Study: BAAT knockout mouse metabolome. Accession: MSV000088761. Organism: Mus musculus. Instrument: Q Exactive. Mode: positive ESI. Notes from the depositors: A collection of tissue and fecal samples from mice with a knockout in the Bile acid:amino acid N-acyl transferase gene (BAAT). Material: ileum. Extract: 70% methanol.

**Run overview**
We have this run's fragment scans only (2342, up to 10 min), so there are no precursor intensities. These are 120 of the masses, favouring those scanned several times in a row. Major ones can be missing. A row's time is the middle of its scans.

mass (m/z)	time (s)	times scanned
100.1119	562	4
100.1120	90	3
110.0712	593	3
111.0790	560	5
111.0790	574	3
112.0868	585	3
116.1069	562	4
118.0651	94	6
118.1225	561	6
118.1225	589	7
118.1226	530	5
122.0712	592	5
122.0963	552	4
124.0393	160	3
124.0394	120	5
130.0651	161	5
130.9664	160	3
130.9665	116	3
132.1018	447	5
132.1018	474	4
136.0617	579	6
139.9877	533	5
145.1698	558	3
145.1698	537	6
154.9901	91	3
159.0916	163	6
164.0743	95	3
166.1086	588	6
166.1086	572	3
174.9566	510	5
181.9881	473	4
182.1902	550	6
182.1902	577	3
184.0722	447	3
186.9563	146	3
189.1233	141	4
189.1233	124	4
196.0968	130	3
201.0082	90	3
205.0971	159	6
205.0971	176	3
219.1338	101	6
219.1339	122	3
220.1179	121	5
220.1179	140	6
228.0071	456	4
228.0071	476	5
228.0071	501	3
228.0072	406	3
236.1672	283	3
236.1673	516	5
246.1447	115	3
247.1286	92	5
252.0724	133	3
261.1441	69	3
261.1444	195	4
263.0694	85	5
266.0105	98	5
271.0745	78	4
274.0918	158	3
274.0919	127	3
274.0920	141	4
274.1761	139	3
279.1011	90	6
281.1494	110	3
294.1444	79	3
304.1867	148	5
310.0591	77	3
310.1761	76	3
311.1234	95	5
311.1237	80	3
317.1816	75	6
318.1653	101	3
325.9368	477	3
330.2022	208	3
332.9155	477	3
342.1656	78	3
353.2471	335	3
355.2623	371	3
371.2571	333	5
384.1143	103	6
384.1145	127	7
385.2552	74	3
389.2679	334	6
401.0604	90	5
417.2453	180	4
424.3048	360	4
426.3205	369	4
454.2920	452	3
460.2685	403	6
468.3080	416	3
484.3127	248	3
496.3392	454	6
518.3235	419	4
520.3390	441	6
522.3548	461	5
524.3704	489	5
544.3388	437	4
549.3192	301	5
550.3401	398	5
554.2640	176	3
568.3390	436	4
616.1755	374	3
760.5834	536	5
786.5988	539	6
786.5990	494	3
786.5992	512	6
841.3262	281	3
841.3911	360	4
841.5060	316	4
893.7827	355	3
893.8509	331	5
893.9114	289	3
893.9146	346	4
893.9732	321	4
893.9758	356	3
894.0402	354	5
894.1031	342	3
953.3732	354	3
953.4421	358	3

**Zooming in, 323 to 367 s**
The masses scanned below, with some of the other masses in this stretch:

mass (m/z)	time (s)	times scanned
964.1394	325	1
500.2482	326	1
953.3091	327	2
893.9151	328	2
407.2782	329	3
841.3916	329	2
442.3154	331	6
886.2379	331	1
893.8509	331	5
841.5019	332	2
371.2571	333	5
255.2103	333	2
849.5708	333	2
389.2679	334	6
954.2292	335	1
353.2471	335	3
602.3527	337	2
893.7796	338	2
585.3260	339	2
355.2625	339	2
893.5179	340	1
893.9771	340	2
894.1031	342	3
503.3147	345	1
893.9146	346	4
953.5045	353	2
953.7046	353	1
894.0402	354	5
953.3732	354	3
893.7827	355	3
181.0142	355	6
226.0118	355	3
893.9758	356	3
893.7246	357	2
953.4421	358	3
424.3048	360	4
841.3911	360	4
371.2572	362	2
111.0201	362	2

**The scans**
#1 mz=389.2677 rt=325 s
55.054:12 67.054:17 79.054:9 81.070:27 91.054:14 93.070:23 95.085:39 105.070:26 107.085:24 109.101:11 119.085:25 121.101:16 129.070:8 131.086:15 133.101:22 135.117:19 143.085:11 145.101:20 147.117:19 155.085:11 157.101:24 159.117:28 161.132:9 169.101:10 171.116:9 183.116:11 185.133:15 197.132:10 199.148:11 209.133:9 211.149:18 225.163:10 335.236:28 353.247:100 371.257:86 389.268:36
The ion is C24H37O4+.
Peaks:
  m/z 55.054 C4H7+
  m/z 67.054 C5H7+
  m/z 79.054 C6H7+
  m/z 81.070 C6H9+
  m/z 91.054 C7H7+
  m/z 93.070 C7H9+
  m/z 95.085 C7H11+
  m/z 105.070 C8H9+
  m/z 107.085 C8H11+
  m/z 109.101 C8H13+
  m/z 119.085 C9H11+
  m/z 121.101 C9H13+
  m/z 129.070 C10H9+
  m/z 131.086 C10H11+
  m/z 133.101 C10H13+
  m/z 135.117 C10H15+
  m/z 143.085 C11H11+
  m/z 145.101 C11H13+
  m/z 147.117 C11H15+
  m/z 155.085 C12H11+
  m/z 157.101 C12H13+
  m/z 159.117 C12H15+
  m/z 161.132 C12H17+
  m/z 169.101 C13H13+
  m/z 171.116 C13H15+
  m/z 183.116 C14H15+
  m/z 185.133 C14H17+
  m/z 197.132 C15H17+
  m/z 199.148 C15H19+
  m/z 209.133 C16H17+
  m/z 211.149 C16H19+
  m/z 225.163 C17H21+
  m/z 335.236 C24H31O+
  m/z 353.247 C24H33O2+
  m/z 371.257 C24H35O3+
  m/z 389.268 precursor

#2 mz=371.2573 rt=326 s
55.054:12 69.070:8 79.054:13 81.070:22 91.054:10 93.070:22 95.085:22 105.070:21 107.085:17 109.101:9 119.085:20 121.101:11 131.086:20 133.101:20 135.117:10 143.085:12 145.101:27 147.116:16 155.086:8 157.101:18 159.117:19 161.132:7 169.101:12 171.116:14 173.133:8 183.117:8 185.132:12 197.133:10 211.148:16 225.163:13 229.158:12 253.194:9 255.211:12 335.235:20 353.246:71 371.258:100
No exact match. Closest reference: Gitoxigenin, CC12CCC(O)CC1CCC1C2CCC2(C)C(C3=CC(=O)OC3)C(O)CC12O ([M+H-H2O]+ 373.2373), shifted by -1.9793 (+CH2 -O). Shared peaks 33, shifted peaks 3. That gives C24H35O3+. The scaffold is a hypothesis.
Peaks:
  m/z 79.054 C6H7+
  m/z 81.070 C6H9+
  m/z 91.054 C7H7+
  m/z 93.070 C7H9+
  m/z 95.085 C7H11+
  m/z 105.070 C8H9+
  m/z 107.085 C8H11+
  m/z 109.101 C8H13+
  m/z 119.085 C9H11+
  m/z 121.101 C9H13+
  m/z 131.086 C10H11+
  m/z 133.101 C10H13+
  m/z 135.117 C10H15+
  m/z 143.085 C11H11+
  m/z 145.101 C11H13+
  m/z 147.116 C11H15+
  m/z 155.086 C12H11+
  m/z 157.101 C12H13+
  m/z 159.117 C12H15+
  m/z 161.132 C12H17+
  m/z 169.101 C13H13+
  m/z 171.116 C13H15+
  m/z 173.133 C13H17+
  m/z 183.117 C14H15+
  m/z 185.132 C14H17+
  m/z 197.133 C15H17+
  m/z 211.148 C16H19+
  m/z 353.246 C24H33O2+
  m/z 371.258 precursor

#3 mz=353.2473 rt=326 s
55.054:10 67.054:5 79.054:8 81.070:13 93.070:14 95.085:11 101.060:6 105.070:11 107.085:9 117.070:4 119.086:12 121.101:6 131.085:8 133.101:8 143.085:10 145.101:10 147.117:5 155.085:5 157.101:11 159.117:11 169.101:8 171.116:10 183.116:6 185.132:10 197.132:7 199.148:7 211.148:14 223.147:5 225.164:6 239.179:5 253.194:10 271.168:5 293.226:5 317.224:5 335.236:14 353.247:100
The ion is C24H33O2+. Likely class: Steroids and steroid derivatives.
Peaks:
  m/z 55.054 C4H7+
  m/z 67.054 C5H7+
  m/z 79.054 C6H7+
  m/z 81.070 C6H9+
  m/z 93.070 C7H9+
  m/z 95.085 C7H11+
  m/z 101.060 C5H9O2+
  m/z 105.070 C8H9+
  m/z 107.085 C8H11+
  m/z 117.070 C9H9+
  m/z 119.086 C9H11+
  m/z 121.101 C9H13+
  m/z 131.085 C10H11+
  m/z 133.101 C10H13+
  m/z 143.085 C11H11+
  m/z 145.101 C11H13+
  m/z 147.117 C11H15+
  m/z 155.085 C12H11+
  m/z 157.101 C12H13+
  m/z 159.117 C12H15+
  m/z 169.101 C13H13+
  m/z 171.116 C13H15+
  m/z 183.116 C14H15+
  m/z 185.132 C14H17+
  m/z 197.132 C15H17+
  m/z 199.148 C15H19+
  m/z 211.148 C16H19+
  m/z 223.147 C17H19+
  m/z 225.164 C17H21+
  m/z 239.179 C18H23+
  m/z 253.194 C19H25+
  m/z 271.168 C18H23O2+
  m/z 293.226 C22H29+
  m/z 335.236 C24H31O+
  m/z 353.247 precursor

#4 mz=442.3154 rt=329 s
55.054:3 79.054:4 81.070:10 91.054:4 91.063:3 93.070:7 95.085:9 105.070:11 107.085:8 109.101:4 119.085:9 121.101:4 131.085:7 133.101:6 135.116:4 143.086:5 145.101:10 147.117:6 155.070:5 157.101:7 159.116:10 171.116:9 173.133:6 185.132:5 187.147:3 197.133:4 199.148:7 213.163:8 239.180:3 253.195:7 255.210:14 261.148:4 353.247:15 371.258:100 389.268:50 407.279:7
Likely formula C24H40O6 ([M+NH4]+, ion C24H44NO6+).
Structure candidates for C24H40O6 [M+NH4]+, most likely first:
  5% 1b,3a,7b-Trihydroxy-5b-cholanoic acid, CC12CCC3C(C(O)CC4CC(O)CC(O)C43C)C1CCC2C(O)CCCC(=O)O
  4% CC(CC(O)C(=O)O)C1CC(O)C2C3C(O)CC4CC(O)CCC4(C)C3CCC12C
  3% CC(C(O)CC(=O)O)C1CCC2C3C(O)CC4CC(O)CCC4(C)C3CC(O)C12C
  88% other
Peaks:
  m/z 81.070 C6H9+
  m/z 93.070 C7H9+
  m/z 95.085 C7H11+
  m/z 105.070 C8H9+
  m/z 107.085 C8H11+
  m/z 119.085 C9H11+
  m/z 121.101 C9H13+
  m/z 131.085 C10H11+
  m/z 133.101 C10H13+
  m/z 143.086 C11H11+
  m/z 145.101 C11H13+
  m/z 147.117 C11H15+
  m/z 155.070 C8H11O3+
  m/z 157.101 C12H13+
  m/z 159.116 C12H15+
  m/z 171.116 C13H15+
  m/z 173.133 C13H17+
  m/z 185.132 C14H17+
  m/z 199.148 C15H19+
  m/z 213.163 C16H21+
  m/z 353.247 C24H33O2+
  m/z 371.258 C24H35O3+
  m/z 389.268 C24H37O4+
  m/z 407.279 C24H39O5+

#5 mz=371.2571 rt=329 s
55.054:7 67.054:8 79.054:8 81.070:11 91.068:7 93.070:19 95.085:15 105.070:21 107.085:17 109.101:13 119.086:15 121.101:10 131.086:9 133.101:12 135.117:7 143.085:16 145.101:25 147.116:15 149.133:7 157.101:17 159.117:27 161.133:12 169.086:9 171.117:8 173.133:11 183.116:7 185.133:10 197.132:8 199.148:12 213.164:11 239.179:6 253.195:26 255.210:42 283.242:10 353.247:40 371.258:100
The ion is C24H35O3+.
Peaks:
  m/z 55.054 C4H7+
  m/z 67.054 C5H7+
  m/z 79.054 C6H7+
  m/z 81.070 C6H9+
  m/z 93.070 C7H9+
  m/z 95.085 C7H11+
  m/z 105.070 C8H9+
  m/z 107.085 C8H11+
  m/z 109.101 C8H13+
  m/z 119.086 C9H11+
  m/z 121.101 C9H13+
  m/z 131.086 C10H11+
  m/z 133.101 C10H13+
  m/z 135.117 C10H15+
  m/z 143.085 C11H11+
  m/z 145.101 C11H13+
  m/z 147.116 C11H15+
  m/z 149.133 C11H17+
  m/z 157.101 C12H13+
  m/z 159.117 C12H15+
  m/z 161.133 C12H17+
  m/z 169.086 C9H13O3+
  m/z 171.117 C13H15+
  m/z 173.133 C13H17+
  m/z 183.116 C14H15+
  m/z 185.133 C14H17+
  m/z 197.132 C15H17+
  m/z 199.148 C15H19+
  m/z 213.164 C16H21+
  m/z 239.179 C18H23+
  m/z 253.195 C19H25+
  m/z 255.210 C19H27+
  m/z 283.242 C21H31+
  m/z 353.247 C24H33O2+
  m/z 371.258 precursor

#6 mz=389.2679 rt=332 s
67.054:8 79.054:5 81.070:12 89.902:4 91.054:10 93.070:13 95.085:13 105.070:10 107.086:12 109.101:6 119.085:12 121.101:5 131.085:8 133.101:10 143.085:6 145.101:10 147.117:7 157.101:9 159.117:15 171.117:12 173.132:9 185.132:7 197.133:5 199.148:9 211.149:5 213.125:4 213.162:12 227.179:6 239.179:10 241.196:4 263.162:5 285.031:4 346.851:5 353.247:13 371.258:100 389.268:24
Elutes with scan 4, and together they fit one molecule, C24H40O6, as [M+NH4]+ there and [M+H-2H2O]+ here. That would make the ion C24H37O4+.
Peaks:
  m/z 67.054 C5H7+
  m/z 79.054 C6H7+
  m/z 81.070 C6H9+
  m/z 91.054 C7H7+
  m/z 93.070 C7H9+
  m/z 95.085 C7H11+
  m/z 105.070 C8H9+
  m/z 107.086 C8H11+
  m/z 109.101 C8H13+
  m/z 119.085 C9H11+
  m/z 121.101 C9H13+
  m/z 131.085 C10H11+
  m/z 133.101 C10H13+
  m/z 143.085 C11H11+
  m/z 145.101 C11H13+
  m/z 147.117 C11H15+
  m/z 157.101 C12H13+
  m/z 159.117 C12H15+
  m/z 171.117 C13H15+
  m/z 173.132 C13H17+
  m/z 185.132 C14H17+
  m/z 197.133 C15H17+
  m/z 199.148 C15H19+
  m/z 211.149 C16H19+
  m/z 227.179 C17H23+
  m/z 239.179 C18H23+
  m/z 241.196 C18H25+
  m/z 353.247 C24H33O2+
  m/z 371.258 C24H35O3+
  m/z 389.268 precursor

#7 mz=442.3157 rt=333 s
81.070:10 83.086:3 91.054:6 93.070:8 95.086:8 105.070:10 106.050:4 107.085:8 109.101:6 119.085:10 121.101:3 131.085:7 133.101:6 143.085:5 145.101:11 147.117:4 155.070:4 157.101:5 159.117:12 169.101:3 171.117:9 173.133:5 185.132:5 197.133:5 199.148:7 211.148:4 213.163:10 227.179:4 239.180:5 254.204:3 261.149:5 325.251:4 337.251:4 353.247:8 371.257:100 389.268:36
The ion is C24H44NO6+.
Peaks:
  m/z 81.070 C6H9+
  m/z 91.054 C7H7+
  m/z 93.070 C7H9+
  m/z 95.086 C7H11+
  m/z 105.070 C8H9+
  m/z 107.085 C8H11+
  m/z 109.101 C8H13+
  m/z 119.085 C9H11+
  m/z 131.085 C10H11+
  m/z 133.101 C10H13+
  m/z 143.085 C11H11+
  m/z 145.101 C11H13+
  m/z 147.117 C11H15+
  m/z 155.070 C8H11O3+
  m/z 157.101 C12H13+
  m/z 159.117 C12H15+
  m/z 171.117 C13H15+
  m/z 173.133 C13H17+
  m/z 185.132 C14H17+
  m/z 197.133 C15H17+
  m/z 199.148 C15H19+
  m/z 211.148 C16H19+
  m/z 213.163 C16H21+
  m/z 227.179 C17H23+
  m/z 239.180 C18H23+
  m/z 353.247 C24H33O2+
  m/z 371.257 C24H35O3+
  m/z 389.268 C24H37O4+

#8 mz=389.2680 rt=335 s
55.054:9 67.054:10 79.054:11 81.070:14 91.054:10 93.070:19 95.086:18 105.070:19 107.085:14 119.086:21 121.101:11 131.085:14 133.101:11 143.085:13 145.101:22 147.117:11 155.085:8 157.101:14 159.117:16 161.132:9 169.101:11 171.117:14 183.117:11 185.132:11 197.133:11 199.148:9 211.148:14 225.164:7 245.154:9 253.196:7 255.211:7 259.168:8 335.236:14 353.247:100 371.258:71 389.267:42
Comes out with scan 4, and together they fit one molecule, C24H40O6, as [M+NH4]+ there and [M+H-2H2O]+ here. The ion is then C24H37O4+.
Peaks:
  m/z 55.054 C4H7+
  m/z 67.054 C5H7+
  m/z 79.054 C6H7+
  m/z 81.070 C6H9+
  m/z 91.054 C7H7+
  m/z 93.070 C7H9+
  m/z 95.086 C7H11+
  m/z 105.070 C8H9+
  m/z 107.085 C8H11+
  m/z 119.086 C9H11+
  m/z 121.101 C9H13+
  m/z 131.085 C10H11+
  m/z 133.101 C10H13+
  m/z 143.085 C11H11+
  m/z 145.101 C11H13+
  m/z 147.117 C11H15+
  m/z 155.085 C12H11+
  m/z 157.101 C12H13+
  m/z 159.117 C12H15+
  m/z 161.132 C12H17+
  m/z 169.101 C13H13+
  m/z 171.117 C13H15+
  m/z 183.117 C14H15+
  m/z 185.132 C14H17+
  m/z 197.133 C15H17+
  m/z 199.148 C15H19+
  m/z 211.148 C16H19+
  m/z 225.164 C17H21+
  m/z 245.154 C16H21O2+
  m/z 253.196 C19H25+
  m/z 255.211 C19H27+
  m/z 335.236 C24H31O+
  m/z 353.247 C24H33O2+
  m/z 371.258 C24H35O3+
  m/z 389.267 precursor

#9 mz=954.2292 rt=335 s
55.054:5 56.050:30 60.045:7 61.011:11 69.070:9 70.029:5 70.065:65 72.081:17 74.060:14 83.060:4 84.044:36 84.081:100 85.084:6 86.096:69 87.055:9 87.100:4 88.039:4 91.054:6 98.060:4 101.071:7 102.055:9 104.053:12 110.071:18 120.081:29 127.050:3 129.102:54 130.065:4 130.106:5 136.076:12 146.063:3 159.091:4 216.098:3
Small ions: 136.076 C8H10NO+, 129.102 C6H13N2O+, 120.081 C8H10N+, 110.071 C5H8N3+, 102.055 C4H8NO2+, 101.071 C4H9N2O+, 91.054 C7H7+, 87.055 C3H7N2O+, 86.096 C5H12N+, 84.081 C5H10N+, 84.044 C4H6NO+, 74.060 C3H8NO+, 72.081 C4H10N+, 70.065 C4H8N+, 70.029 C3H4NO+, 69.070 C5H9+, 60.045 C2H6NO+, 56.050 C3H6N+, 55.054 C4H7+. Possible markers: 120.081 (phenylalanine immonium), 110.071 (histidine immonium), 86.096 (leucine or isoleucine immonium). Formula: undetermined. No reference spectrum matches.

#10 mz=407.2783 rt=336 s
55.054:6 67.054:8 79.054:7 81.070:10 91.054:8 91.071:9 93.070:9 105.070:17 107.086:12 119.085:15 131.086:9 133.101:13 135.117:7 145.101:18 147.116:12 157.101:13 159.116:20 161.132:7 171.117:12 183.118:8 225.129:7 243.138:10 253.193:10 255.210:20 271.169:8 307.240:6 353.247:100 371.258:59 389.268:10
Comes out with scan 4, and the two masses fit one molecule, C24H40O6, as [M+NH4]+ there and [M+H-H2O]+ here. So this ion is probably C24H39O5+.
Peaks:
  m/z 55.054 C4H7+
  m/z 67.054 C5H7+
  m/z 79.054 C6H7+
  m/z 81.070 C6H9+
  m/z 91.054 C7H7+
  m/z 93.070 C7H9+
  m/z 105.070 C8H9+
  m/z 107.086 C8H11+
  m/z 119.085 C9H11+
  m/z 131.086 C10H11+
  m/z 133.101 C10H13+
  m/z 135.117 C10H15+
  m/z 145.101 C11H13+
  m/z 147.116 C11H15+
  m/z 157.101 C12H13+
  m/z 159.116 C12H15+
  m/z 161.132 C12H17+
  m/z 171.117 C13H15+
  m/z 255.210 C19H27+
  m/z 353.247 C24H33O2+
  m/z 371.258 C24H35O3+
  m/z 389.268 C24H37O4+

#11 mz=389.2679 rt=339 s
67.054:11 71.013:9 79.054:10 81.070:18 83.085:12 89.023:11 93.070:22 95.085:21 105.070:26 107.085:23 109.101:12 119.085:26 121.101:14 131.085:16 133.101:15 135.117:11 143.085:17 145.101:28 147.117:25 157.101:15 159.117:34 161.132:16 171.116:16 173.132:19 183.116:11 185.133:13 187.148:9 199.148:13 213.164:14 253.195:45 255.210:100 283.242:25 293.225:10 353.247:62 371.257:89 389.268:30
Appears at about the same time as scan 4, and the two masses fit one molecule, C24H40O6, as [M+NH4]+ there and [M+H-2H2O]+ here. So this ion is probably C24H37O4+.
Peaks:
  m/z 67.054 C5H7+
  m/z 79.054 C6H7+
  m/z 81.070 C6H9+
  m/z 93.070 C7H9+
  m/z 95.085 C7H11+
  m/z 105.070 C8H9+
  m/z 107.085 C8H11+
  m/z 109.101 C8H13+
  m/z 119.085 C9H11+
  m/z 121.101 C9H13+
  m/z 131.085 C10H11+
  m/z 133.101 C10H13+
  m/z 135.117 C10H15+
  m/z 143.085 C11H11+
  m/z 145.101 C11H13+
  m/z 147.117 C11H15+
  m/z 157.101 C12H13+
  m/z 159.117 C12H15+
  m/z 161.132 C12H17+
  m/z 171.116 C13H15+
  m/z 173.132 C13H17+
  m/z 183.116 C14H15+
  m/z 185.133 C14H17+
  m/z 187.148 C14H19+
  m/z 199.148 C15H19+
  m/z 213.164 C16H21+
  m/z 353.247 C24H33O2+
  m/z 371.257 C24H35O3+
  m/z 389.268 precursor

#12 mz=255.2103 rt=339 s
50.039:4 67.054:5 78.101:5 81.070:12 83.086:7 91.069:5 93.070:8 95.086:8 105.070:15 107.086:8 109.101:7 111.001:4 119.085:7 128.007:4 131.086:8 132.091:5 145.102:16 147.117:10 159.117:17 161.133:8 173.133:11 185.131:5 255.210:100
The ion is C19H27+.
Structure candidates, most likely first:
  17% Androsterone, CC12CCC3C(CCC4CC(O)CCC43C)C1CCC2=O as [M+H-2H2O]+
  16% CC12CCCC1C1=CC=C3C=CCCC3(C)C1CC2 as [M+H]+
  67% other
Peaks:
  m/z 67.054 C5H7+
  m/z 81.070 C6H9+
  m/z 83.086 C6H11+
  m/z 93.070 C7H9+
  m/z 95.086 C7H11+
  m/z 105.070 C8H9+
  m/z 107.086 C8H11+
  m/z 109.101 C8H13+
  m/z 119.085 C9H11+
  m/z 131.086 C10H11+
  m/z 145.102 C11H13+
  m/z 147.117 C11H15+
  m/z 159.117 C12H15+
  m/z 161.133 C12H17+
  m/z 173.133 C13H17+
  m/z 185.131 C14H17+
  m/z 255.210 precursor

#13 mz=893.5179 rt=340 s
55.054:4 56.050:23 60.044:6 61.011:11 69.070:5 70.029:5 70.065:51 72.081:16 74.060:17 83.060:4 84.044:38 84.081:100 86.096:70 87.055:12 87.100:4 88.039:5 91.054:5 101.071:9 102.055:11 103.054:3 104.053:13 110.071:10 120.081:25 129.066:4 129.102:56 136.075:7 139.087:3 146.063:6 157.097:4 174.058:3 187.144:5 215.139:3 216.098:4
Small ions: 136.075 C8H10NO+, 129.102 C6H13N2O+, 120.081 C8H10N+, 110.071 C5H8N3+, 102.055 C4H8NO2+, 101.071 C4H9N2O+, 91.054 C7H7+, 87.055 C3H7N2O+, 86.096 C5H12N+, 84.081 C5H10N+, 84.044 C4H6NO+, 74.060 C3H8NO+, 72.081 C4H10N+, 70.065 C4H8N+, 70.029 C3H4NO+, 60.044 C2H6NO+, 56.050 C3H6N+. Possible markers: 120.081 (phenylalanine immonium), 86.096 (leucine or isoleucine immonium), 84.081 (lysine or pipecolate immonium). Formula: undetermined. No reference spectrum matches.

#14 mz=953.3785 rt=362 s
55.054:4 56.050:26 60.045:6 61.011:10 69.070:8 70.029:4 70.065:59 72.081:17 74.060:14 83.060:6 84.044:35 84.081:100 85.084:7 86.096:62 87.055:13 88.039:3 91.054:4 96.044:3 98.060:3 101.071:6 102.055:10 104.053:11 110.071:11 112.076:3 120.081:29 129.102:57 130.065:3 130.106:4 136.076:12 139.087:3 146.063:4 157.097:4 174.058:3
Small ions: 136.076 C8H10NO+, 129.102 C6H13N2O+, 120.081 C8H10N+, 110.071 C5H8N3+, 102.055 C4H8NO2+, 101.071 C4H9N2O+, 87.055 C3H7N2O+, 86.096 C5H12N+, 84.081 C5H10N+, 84.044 C4H6NO+, 83.060 C4H7N2+, 74.060 C3H8NO+, 72.081 C4H10N+, 70.065 C4H8N+, 69.070 C5H9+, 60.045 C2H6NO+, 56.050 C3H6N+. Possible markers: 120.081 (phenylalanine immonium), 86.096 (leucine or isoleucine immonium), 84.081 (lysine or pipecolate immonium). Formula: undetermined. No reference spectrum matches.

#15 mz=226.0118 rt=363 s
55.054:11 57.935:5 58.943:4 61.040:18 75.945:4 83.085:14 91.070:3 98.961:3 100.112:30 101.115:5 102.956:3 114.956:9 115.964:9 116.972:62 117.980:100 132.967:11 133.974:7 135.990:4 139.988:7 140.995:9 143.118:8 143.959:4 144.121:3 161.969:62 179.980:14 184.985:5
Reads as inorganic or metal-containing ion.

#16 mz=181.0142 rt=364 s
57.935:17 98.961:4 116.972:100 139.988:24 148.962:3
Reads as inorganic or metal-containing ion.

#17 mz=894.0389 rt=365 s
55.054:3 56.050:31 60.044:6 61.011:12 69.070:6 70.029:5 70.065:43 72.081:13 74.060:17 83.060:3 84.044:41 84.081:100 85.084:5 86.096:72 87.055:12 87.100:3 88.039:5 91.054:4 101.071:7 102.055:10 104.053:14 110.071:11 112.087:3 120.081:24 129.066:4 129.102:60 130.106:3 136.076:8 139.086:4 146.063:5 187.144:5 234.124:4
Small ions: 136.076 C8H10NO+, 129.102 C6H13N2O+, 120.081 C8H10N+, 110.071 C5H8N3+, 102.055 C4H8NO2+, 101.071 C4H9N2O+, 88.039 C3H6NO2+, 87.055 C3H7N2O+, 86.096 C5H12N+, 84.081 C5H10N+, 84.044 C4H6NO+, 74.060 C3H8NO+, 72.081 C4H10N+, 70.065 C4H8N+, 69.070 C5H9+, 60.044 C2H6NO+, 56.050 C3H6N+. Possible markers: 120.081 (phenylalanine immonium), 86.096 (leucine or isoleucine immonium), 84.081 (lysine or pipecolate immonium). Formula: undetermined. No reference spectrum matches.

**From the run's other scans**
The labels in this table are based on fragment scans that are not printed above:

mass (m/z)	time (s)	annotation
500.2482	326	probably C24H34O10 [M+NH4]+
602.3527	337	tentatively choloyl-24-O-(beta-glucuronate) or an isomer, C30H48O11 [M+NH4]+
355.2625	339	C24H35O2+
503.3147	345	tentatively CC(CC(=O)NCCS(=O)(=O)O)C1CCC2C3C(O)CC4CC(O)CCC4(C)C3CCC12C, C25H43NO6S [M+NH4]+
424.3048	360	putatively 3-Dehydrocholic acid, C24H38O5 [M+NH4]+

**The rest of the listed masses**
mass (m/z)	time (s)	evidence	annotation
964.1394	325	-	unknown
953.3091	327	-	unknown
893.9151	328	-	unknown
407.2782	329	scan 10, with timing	probably [M+H-H2O]+ of the molecule that gives 442.3154 (C24H40O6)
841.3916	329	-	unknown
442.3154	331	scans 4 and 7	probably C24H40O6 [M+NH4]+
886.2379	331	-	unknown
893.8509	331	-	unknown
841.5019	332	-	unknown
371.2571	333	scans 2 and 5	C24H35O3+
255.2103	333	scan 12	C19H27+
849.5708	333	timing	probably [2M+H]+ of the molecule that gives 442.3154 (C24H40O6)
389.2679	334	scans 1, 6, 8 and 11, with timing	probably [M+H-2H2O]+ of the molecule that gives 442.3154 (C24H40O6)
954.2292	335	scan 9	unknown
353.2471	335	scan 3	C24H33O2+
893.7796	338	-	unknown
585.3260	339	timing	probably [M+H]+ of the molecule that gives 602.3527 (tentatively choloyl-24-O-(beta-glucuronate) or an isomer)
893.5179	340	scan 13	unknown
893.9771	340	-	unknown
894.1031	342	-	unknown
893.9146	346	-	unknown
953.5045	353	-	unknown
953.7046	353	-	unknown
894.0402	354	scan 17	unknown
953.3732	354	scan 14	unknown
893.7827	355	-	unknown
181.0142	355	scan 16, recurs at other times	probably an inorganic or metal-containing ion (perhaps background, or a peak's tail)
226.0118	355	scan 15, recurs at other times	probably an inorganic or metal-containing ion (perhaps background, or a peak's tail)
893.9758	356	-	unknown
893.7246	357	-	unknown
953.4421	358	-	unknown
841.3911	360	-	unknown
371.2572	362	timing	probably [M+H-2H2O]+ of the molecule that gives 424.3048 (putatively 3-Dehydrocholic acid)
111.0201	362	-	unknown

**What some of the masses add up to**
- At 331 s, 4 masses probably come from one molecule, C24H40O6: 442.3154 [M+NH4]+, 407.2782 [M+H-H2O]+, 389.2679 [M+H-2H2O]+ and 849.5708 [2M+H]+.
- At 337 s, 2 masses probably come from one molecule, tentatively choloyl-24-O-(beta-glucuronate) or an isomer (C30H48O11): 602.3527 [M+NH4]+ and 585.3260 [M+H]+.
- At 360 s, 2 masses probably come from one molecule, putatively 3-Dehydrocholic acid (C24H38O5): 424.3048 [M+NH4]+ and 371.2572 [M+H-2H2O]+.